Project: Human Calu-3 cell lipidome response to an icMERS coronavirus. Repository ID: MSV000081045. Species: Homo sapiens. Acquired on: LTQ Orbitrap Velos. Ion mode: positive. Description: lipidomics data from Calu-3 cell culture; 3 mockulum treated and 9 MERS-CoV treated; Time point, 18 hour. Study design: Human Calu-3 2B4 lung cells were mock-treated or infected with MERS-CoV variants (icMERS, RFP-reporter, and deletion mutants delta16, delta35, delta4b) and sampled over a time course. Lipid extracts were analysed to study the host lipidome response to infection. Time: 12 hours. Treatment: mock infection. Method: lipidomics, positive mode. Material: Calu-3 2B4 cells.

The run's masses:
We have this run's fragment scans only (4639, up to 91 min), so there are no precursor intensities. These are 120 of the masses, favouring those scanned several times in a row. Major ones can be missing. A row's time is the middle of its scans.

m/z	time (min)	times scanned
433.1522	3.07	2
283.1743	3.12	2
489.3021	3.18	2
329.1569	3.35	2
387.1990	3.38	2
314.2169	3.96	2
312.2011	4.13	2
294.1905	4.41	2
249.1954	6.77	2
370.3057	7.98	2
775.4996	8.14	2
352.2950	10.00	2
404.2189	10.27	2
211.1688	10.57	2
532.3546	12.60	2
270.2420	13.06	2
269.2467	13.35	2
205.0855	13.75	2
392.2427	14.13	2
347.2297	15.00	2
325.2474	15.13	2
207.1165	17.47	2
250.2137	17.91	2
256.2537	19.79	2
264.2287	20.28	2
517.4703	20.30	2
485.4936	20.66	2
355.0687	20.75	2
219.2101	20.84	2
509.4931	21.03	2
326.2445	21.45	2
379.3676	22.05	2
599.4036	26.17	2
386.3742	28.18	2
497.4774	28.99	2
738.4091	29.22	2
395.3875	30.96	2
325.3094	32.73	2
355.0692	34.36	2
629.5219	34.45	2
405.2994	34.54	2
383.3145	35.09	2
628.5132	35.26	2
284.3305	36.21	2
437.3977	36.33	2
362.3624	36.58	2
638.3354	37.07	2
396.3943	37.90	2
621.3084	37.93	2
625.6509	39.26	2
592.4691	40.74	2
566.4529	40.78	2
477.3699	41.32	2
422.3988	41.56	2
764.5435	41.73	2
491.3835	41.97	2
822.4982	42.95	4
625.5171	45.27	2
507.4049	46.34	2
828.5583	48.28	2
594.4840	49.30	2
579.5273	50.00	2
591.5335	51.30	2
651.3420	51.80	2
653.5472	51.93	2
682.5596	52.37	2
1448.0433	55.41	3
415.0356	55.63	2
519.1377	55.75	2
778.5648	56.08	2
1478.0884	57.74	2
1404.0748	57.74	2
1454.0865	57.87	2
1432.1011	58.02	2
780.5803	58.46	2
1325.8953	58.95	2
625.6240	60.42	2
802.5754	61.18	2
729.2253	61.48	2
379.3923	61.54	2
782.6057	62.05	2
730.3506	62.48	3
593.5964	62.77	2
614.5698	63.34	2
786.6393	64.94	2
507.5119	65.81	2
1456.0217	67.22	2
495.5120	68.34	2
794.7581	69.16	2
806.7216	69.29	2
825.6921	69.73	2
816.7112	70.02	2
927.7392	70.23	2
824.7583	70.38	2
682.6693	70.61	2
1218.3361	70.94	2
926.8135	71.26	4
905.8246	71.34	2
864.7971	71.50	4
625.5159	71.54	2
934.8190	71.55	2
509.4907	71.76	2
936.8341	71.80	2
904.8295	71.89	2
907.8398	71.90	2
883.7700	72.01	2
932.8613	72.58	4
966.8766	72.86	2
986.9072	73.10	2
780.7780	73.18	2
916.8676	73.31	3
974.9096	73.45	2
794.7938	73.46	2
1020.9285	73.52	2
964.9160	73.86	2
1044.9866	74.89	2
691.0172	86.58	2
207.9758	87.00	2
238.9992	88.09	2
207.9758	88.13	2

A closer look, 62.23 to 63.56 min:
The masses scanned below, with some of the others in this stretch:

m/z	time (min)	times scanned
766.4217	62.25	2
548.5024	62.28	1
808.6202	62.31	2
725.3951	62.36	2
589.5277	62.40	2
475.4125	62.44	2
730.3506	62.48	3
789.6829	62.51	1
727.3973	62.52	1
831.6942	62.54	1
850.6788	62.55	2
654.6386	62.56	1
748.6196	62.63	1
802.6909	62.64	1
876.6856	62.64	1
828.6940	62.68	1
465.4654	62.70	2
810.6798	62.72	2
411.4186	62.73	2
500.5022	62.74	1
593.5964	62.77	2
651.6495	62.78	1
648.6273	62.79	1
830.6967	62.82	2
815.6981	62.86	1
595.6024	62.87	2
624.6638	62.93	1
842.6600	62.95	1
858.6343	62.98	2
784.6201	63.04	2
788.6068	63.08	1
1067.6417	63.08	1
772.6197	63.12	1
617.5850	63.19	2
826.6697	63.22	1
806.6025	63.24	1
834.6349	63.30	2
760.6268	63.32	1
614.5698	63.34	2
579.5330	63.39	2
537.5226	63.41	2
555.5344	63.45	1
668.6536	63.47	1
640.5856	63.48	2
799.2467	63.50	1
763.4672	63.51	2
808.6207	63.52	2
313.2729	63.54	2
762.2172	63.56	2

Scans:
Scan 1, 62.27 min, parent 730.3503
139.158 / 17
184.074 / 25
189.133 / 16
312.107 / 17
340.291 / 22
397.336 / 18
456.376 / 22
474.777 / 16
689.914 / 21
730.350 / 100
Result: Formula C40H46F3N7OS ([M+H]+), rings plus double bonds: 20. No structure assigned.

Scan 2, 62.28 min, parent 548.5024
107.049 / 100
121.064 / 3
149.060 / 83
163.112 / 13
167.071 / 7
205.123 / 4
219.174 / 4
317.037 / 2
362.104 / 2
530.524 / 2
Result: [M+NH4]+ of C35H62O3; probably Irganox 1076, CCCCCCCCCCCCCCCCCCOC(=O)CCc1cc(C(C)(C)C)c(O)c(C(C)(C)C)c1 or a near isomer. Class: Fatty Acyls.
Annotated peaks:
167.071 C9H11O3+
163.112 C11H15O+
149.060 C9H9O2+
107.049 C7H7O+

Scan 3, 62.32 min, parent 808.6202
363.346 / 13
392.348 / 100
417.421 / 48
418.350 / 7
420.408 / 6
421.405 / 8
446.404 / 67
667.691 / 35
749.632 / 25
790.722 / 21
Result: The ion is C47H87NO7P+. This scan alone may not settle the call.

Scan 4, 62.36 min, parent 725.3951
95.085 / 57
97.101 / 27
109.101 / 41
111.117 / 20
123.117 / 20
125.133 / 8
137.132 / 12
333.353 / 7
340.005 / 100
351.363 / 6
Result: Low-mass fragments fit 137.132 C10H17+, 123.117 C9H15+, 111.117 C8H15+, 109.101 C8H13+, 97.101 C7H13+, 95.085 C7H11+. Formula: undetermined. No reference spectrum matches.

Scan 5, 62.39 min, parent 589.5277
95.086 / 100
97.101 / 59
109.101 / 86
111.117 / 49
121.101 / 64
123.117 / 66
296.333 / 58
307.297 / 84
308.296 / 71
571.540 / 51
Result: Ion formula probably C37H69N2O3+. Another ion of the same compound would help confirm this.
Annotated peaks:
308.296 C20H38NO+
123.117 C9H15+
121.101 C9H13+
111.117 C8H15+
109.101 C8H13+
97.101 C7H13+
95.086 C7H11+

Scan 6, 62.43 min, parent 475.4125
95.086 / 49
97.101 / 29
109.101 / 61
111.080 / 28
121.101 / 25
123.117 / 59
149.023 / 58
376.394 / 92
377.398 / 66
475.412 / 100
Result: Ion formula probably C31H55O3+. This scan alone may not settle the call.
Annotated peaks:
475.412 precursor
123.117 C9H15+
121.101 C9H13+
111.080 C7H11O+
109.101 C8H13+
97.101 C7H13+
95.086 C7H11+

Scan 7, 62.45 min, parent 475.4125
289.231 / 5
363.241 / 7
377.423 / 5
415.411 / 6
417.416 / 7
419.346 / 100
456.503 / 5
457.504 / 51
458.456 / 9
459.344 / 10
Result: Ion formula probably C31H55O3+. This scan alone may not settle the call. Much of the strong signal is not assigned to this ion.

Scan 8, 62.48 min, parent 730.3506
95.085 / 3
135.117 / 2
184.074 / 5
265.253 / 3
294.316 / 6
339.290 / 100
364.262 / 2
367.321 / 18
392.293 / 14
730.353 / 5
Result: Candidate ion formulas, none certain: C49H48NO5+ 0.12. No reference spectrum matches.

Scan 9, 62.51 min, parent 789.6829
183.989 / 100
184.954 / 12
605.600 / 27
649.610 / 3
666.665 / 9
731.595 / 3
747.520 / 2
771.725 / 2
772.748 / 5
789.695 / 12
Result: Ion formula probably C45H94N2O6P+. Another ion of the same compound would help confirm this.

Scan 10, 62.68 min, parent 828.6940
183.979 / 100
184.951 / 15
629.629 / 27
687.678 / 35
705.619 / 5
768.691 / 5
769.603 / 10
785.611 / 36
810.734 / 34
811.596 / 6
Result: Ion formula probably C48H94NO9+. This scan alone may not settle the call. Much of the strong signal is not assigned to this ion.

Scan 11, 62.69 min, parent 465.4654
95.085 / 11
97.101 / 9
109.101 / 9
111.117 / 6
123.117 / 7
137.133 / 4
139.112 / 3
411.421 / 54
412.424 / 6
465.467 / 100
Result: Ion formula probably C31H61O2+. Another ion of the same compound would help confirm this.
Annotated peaks:
465.467 precursor
411.421 C27H55O2+
139.112 C9H15O+
137.133 C10H17+
123.117 C9H15+
111.117 C8H15+
109.101 C8H13+
97.101 C7H13+
95.085 C7H11+

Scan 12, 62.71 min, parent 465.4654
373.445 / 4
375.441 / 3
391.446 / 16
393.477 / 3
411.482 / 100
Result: Ion formula probably C31H61O2+. Another ion of the same compound would help confirm this. Much of the strong signal is not assigned to this ion.

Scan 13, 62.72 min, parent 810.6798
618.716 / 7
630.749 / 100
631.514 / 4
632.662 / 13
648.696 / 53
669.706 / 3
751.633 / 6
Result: Ion formula probably C48H92NO8+. Much of the strong signal is not assigned to this ion.

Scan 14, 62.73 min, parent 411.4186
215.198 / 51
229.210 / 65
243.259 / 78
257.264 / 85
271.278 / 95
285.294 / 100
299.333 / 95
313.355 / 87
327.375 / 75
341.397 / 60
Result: Ion formula probably C27H55O2+. This scan alone may not settle the call. Much of the strong signal is not assigned to this ion.

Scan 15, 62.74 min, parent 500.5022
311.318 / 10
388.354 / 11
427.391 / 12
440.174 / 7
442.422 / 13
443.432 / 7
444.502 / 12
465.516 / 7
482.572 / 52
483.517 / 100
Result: Ion formula probably C31H66NO3+. This scan alone may not settle the call.

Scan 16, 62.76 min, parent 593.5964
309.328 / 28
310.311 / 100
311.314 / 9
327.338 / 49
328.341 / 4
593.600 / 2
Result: [M+H]+ of C38H76N2O2; probably CCCCCCCCCCCCCCCCCC(=O)NCCNC(=O)CCCCCCCCCCCCCCCCC or a near isomer.
Annotated peaks:
593.600 precursor
327.338 C20H43N2O+
310.311 C20H40NO+
309.328 C20H41N2+

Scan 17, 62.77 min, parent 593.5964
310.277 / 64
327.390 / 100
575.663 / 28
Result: Ion formula probably C38H77N2O2+. This scan alone may not settle the call. Much of the strong signal is not assigned to this ion.

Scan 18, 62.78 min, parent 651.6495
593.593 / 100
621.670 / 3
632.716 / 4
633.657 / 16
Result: Reads as inorganic or metal-containing ion.

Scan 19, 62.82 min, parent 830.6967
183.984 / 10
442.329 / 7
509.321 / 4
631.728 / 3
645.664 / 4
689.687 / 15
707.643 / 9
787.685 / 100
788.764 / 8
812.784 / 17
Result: Tentatively the lipid PC O-40:1 (C48H96NO7P, [M+H]+). This scan alone may not settle the call.
Annotated peaks:
442.329 C21H49NO6P+

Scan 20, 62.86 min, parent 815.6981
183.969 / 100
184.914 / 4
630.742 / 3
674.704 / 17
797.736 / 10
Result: Ion formula probably C47H96N2O6P+. Much of the strong signal is not assigned to this ion.

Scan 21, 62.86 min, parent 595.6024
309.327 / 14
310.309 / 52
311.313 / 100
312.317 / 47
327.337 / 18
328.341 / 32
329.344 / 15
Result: Ion formula probably C38H77N2O2+. What was isolated is the M+2 isotope of that ion.

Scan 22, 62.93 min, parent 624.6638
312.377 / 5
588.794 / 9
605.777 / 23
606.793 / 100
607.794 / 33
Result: Ion formula probably C41H86NO2+. This scan alone may not settle the call.

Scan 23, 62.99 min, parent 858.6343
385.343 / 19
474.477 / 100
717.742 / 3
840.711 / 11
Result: The ion is C51H89NO7P+. This scan alone may not settle the call.

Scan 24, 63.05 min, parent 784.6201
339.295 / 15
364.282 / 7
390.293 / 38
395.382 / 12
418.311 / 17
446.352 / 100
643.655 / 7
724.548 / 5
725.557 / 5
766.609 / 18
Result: C45H87NO7P+; most likely C45H86NO7P as [M+H]+. No structure assigned. Class: Glycerophospholipids.
Annotated peaks:
766.609 C45H85NO6P+
418.311 C29H40NO+

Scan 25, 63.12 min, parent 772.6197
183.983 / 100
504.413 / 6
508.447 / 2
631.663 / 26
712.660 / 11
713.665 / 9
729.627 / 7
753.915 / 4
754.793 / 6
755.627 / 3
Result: Ion formula probably C44H87NO7P+. This scan alone may not settle the call. Much of the strong signal is not assigned to this ion.

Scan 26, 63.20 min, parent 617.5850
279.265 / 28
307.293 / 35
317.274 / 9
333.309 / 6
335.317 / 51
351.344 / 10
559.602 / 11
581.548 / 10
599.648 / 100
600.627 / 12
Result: Ion formula probably C41H77O3+. This scan alone may not settle the call.

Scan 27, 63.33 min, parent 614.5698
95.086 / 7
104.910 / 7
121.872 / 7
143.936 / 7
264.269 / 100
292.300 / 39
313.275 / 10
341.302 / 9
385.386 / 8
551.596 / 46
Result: The ion is C37H76NO5+. Class: Glycerolipids. This scan alone may not settle the call.
Annotated peaks:
292.300 C20H38N+
264.269 C18H34N+
95.086 C7H11+

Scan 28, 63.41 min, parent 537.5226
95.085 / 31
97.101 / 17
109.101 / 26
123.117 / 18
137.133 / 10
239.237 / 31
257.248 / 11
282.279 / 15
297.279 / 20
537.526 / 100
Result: Ion formula probably C35H69O3+. Another ion of the same compound would help confirm this.
Annotated peaks:
537.526 precursor
297.279 C19H37O2+
257.248 C16H33O2+
239.237 C16H31O+
137.133 C10H17+
123.117 C9H15+
109.101 C8H13+
97.101 C7H13+
95.085 C7H11+

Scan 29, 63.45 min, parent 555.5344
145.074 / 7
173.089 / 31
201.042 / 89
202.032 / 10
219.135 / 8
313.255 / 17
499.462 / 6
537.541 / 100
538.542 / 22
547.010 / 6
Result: Ion formula probably C35H71O4+. This scan alone may not settle the call.

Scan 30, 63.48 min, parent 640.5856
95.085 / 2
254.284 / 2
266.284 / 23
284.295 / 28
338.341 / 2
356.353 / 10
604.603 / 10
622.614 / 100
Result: The ion is C39H78NO5+. Much of the strong signal is not assigned to this ion.

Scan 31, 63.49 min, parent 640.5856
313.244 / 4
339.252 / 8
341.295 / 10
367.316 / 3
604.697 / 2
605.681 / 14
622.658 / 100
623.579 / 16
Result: Ion formula probably C39H78NO5+. Much of the strong signal is not assigned to this ion.

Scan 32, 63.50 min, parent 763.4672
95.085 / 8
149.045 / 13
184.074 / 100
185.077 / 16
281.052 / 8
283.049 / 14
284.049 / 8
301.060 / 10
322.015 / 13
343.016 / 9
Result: Low-mass fragments fit 95.085 C7H11+. Formula: undetermined. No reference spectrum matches.

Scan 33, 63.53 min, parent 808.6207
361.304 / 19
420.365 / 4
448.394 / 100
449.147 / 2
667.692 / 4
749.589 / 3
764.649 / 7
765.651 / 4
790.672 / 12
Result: The ion is C47H87NO7P+. This scan alone may not settle the call.

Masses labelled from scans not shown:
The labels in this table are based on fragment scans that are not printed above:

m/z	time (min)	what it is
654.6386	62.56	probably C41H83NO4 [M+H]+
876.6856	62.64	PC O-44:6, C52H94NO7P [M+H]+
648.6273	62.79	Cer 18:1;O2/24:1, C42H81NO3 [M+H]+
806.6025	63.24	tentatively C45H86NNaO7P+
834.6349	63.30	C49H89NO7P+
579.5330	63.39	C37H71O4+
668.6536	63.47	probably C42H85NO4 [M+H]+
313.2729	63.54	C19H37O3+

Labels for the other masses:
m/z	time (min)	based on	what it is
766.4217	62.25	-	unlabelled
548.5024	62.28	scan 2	likely Irganox 1076 or an isomer, C35H62O3 [M+NH4]+, usually a lab contaminant
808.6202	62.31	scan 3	probably C47H87NO7P+
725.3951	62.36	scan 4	unlabelled
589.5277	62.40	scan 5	tentatively C37H69N2O3+
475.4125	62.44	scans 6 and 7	tentatively C31H55O3+
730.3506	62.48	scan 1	probably C40H46F3N7OS [M+H]+
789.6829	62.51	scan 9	tentatively C45H94N2O6P+
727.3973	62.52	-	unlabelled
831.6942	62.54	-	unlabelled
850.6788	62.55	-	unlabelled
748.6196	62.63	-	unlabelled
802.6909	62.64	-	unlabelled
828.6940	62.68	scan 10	tentatively C48H94NO9+ (the spectrum may be mixed)
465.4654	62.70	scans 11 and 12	tentatively C31H61O2+
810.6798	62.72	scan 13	tentatively C48H92NO8+ (the spectrum may be mixed)
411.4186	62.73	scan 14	tentatively C27H55O2+ (the spectrum may be mixed)
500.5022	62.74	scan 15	tentatively C31H66NO3+
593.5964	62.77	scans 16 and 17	likely CCCCCCCCCCCCCCCCCC(=O)NCCNC(=O)CCCCCCCCCCCCCCCCC or an isomer, C38H76N2O2 [M+H]+, usually a lab contaminant
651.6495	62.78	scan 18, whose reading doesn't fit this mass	unlabelled
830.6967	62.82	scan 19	tentatively PC O-40:1, C48H96NO7P [M+H]+
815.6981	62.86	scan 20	tentatively C47H96N2O6P+ (the spectrum may be mixed)
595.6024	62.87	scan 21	perhaps an isotope peak of C38H77N2O2+
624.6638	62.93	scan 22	tentatively C41H86NO2+
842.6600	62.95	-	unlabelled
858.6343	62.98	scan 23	probably C51H89NO7P+
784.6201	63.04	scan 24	probably C45H86NO7P [M+H]+
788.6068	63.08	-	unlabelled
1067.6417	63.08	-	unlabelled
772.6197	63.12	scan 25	tentatively C44H87NO7P+ (the spectrum may be mixed)
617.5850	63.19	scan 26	tentatively C41H77O3+
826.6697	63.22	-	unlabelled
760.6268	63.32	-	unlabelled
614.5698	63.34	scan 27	probably C37H76NO5+
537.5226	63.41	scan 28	tentatively C35H69O3+
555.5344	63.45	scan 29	tentatively C35H71O4+
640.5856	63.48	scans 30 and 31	probably C39H78NO5+ (the spectrum may be mixed)
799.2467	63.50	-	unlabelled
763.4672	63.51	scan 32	unlabelled
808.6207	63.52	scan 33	probably C47H87NO7P+
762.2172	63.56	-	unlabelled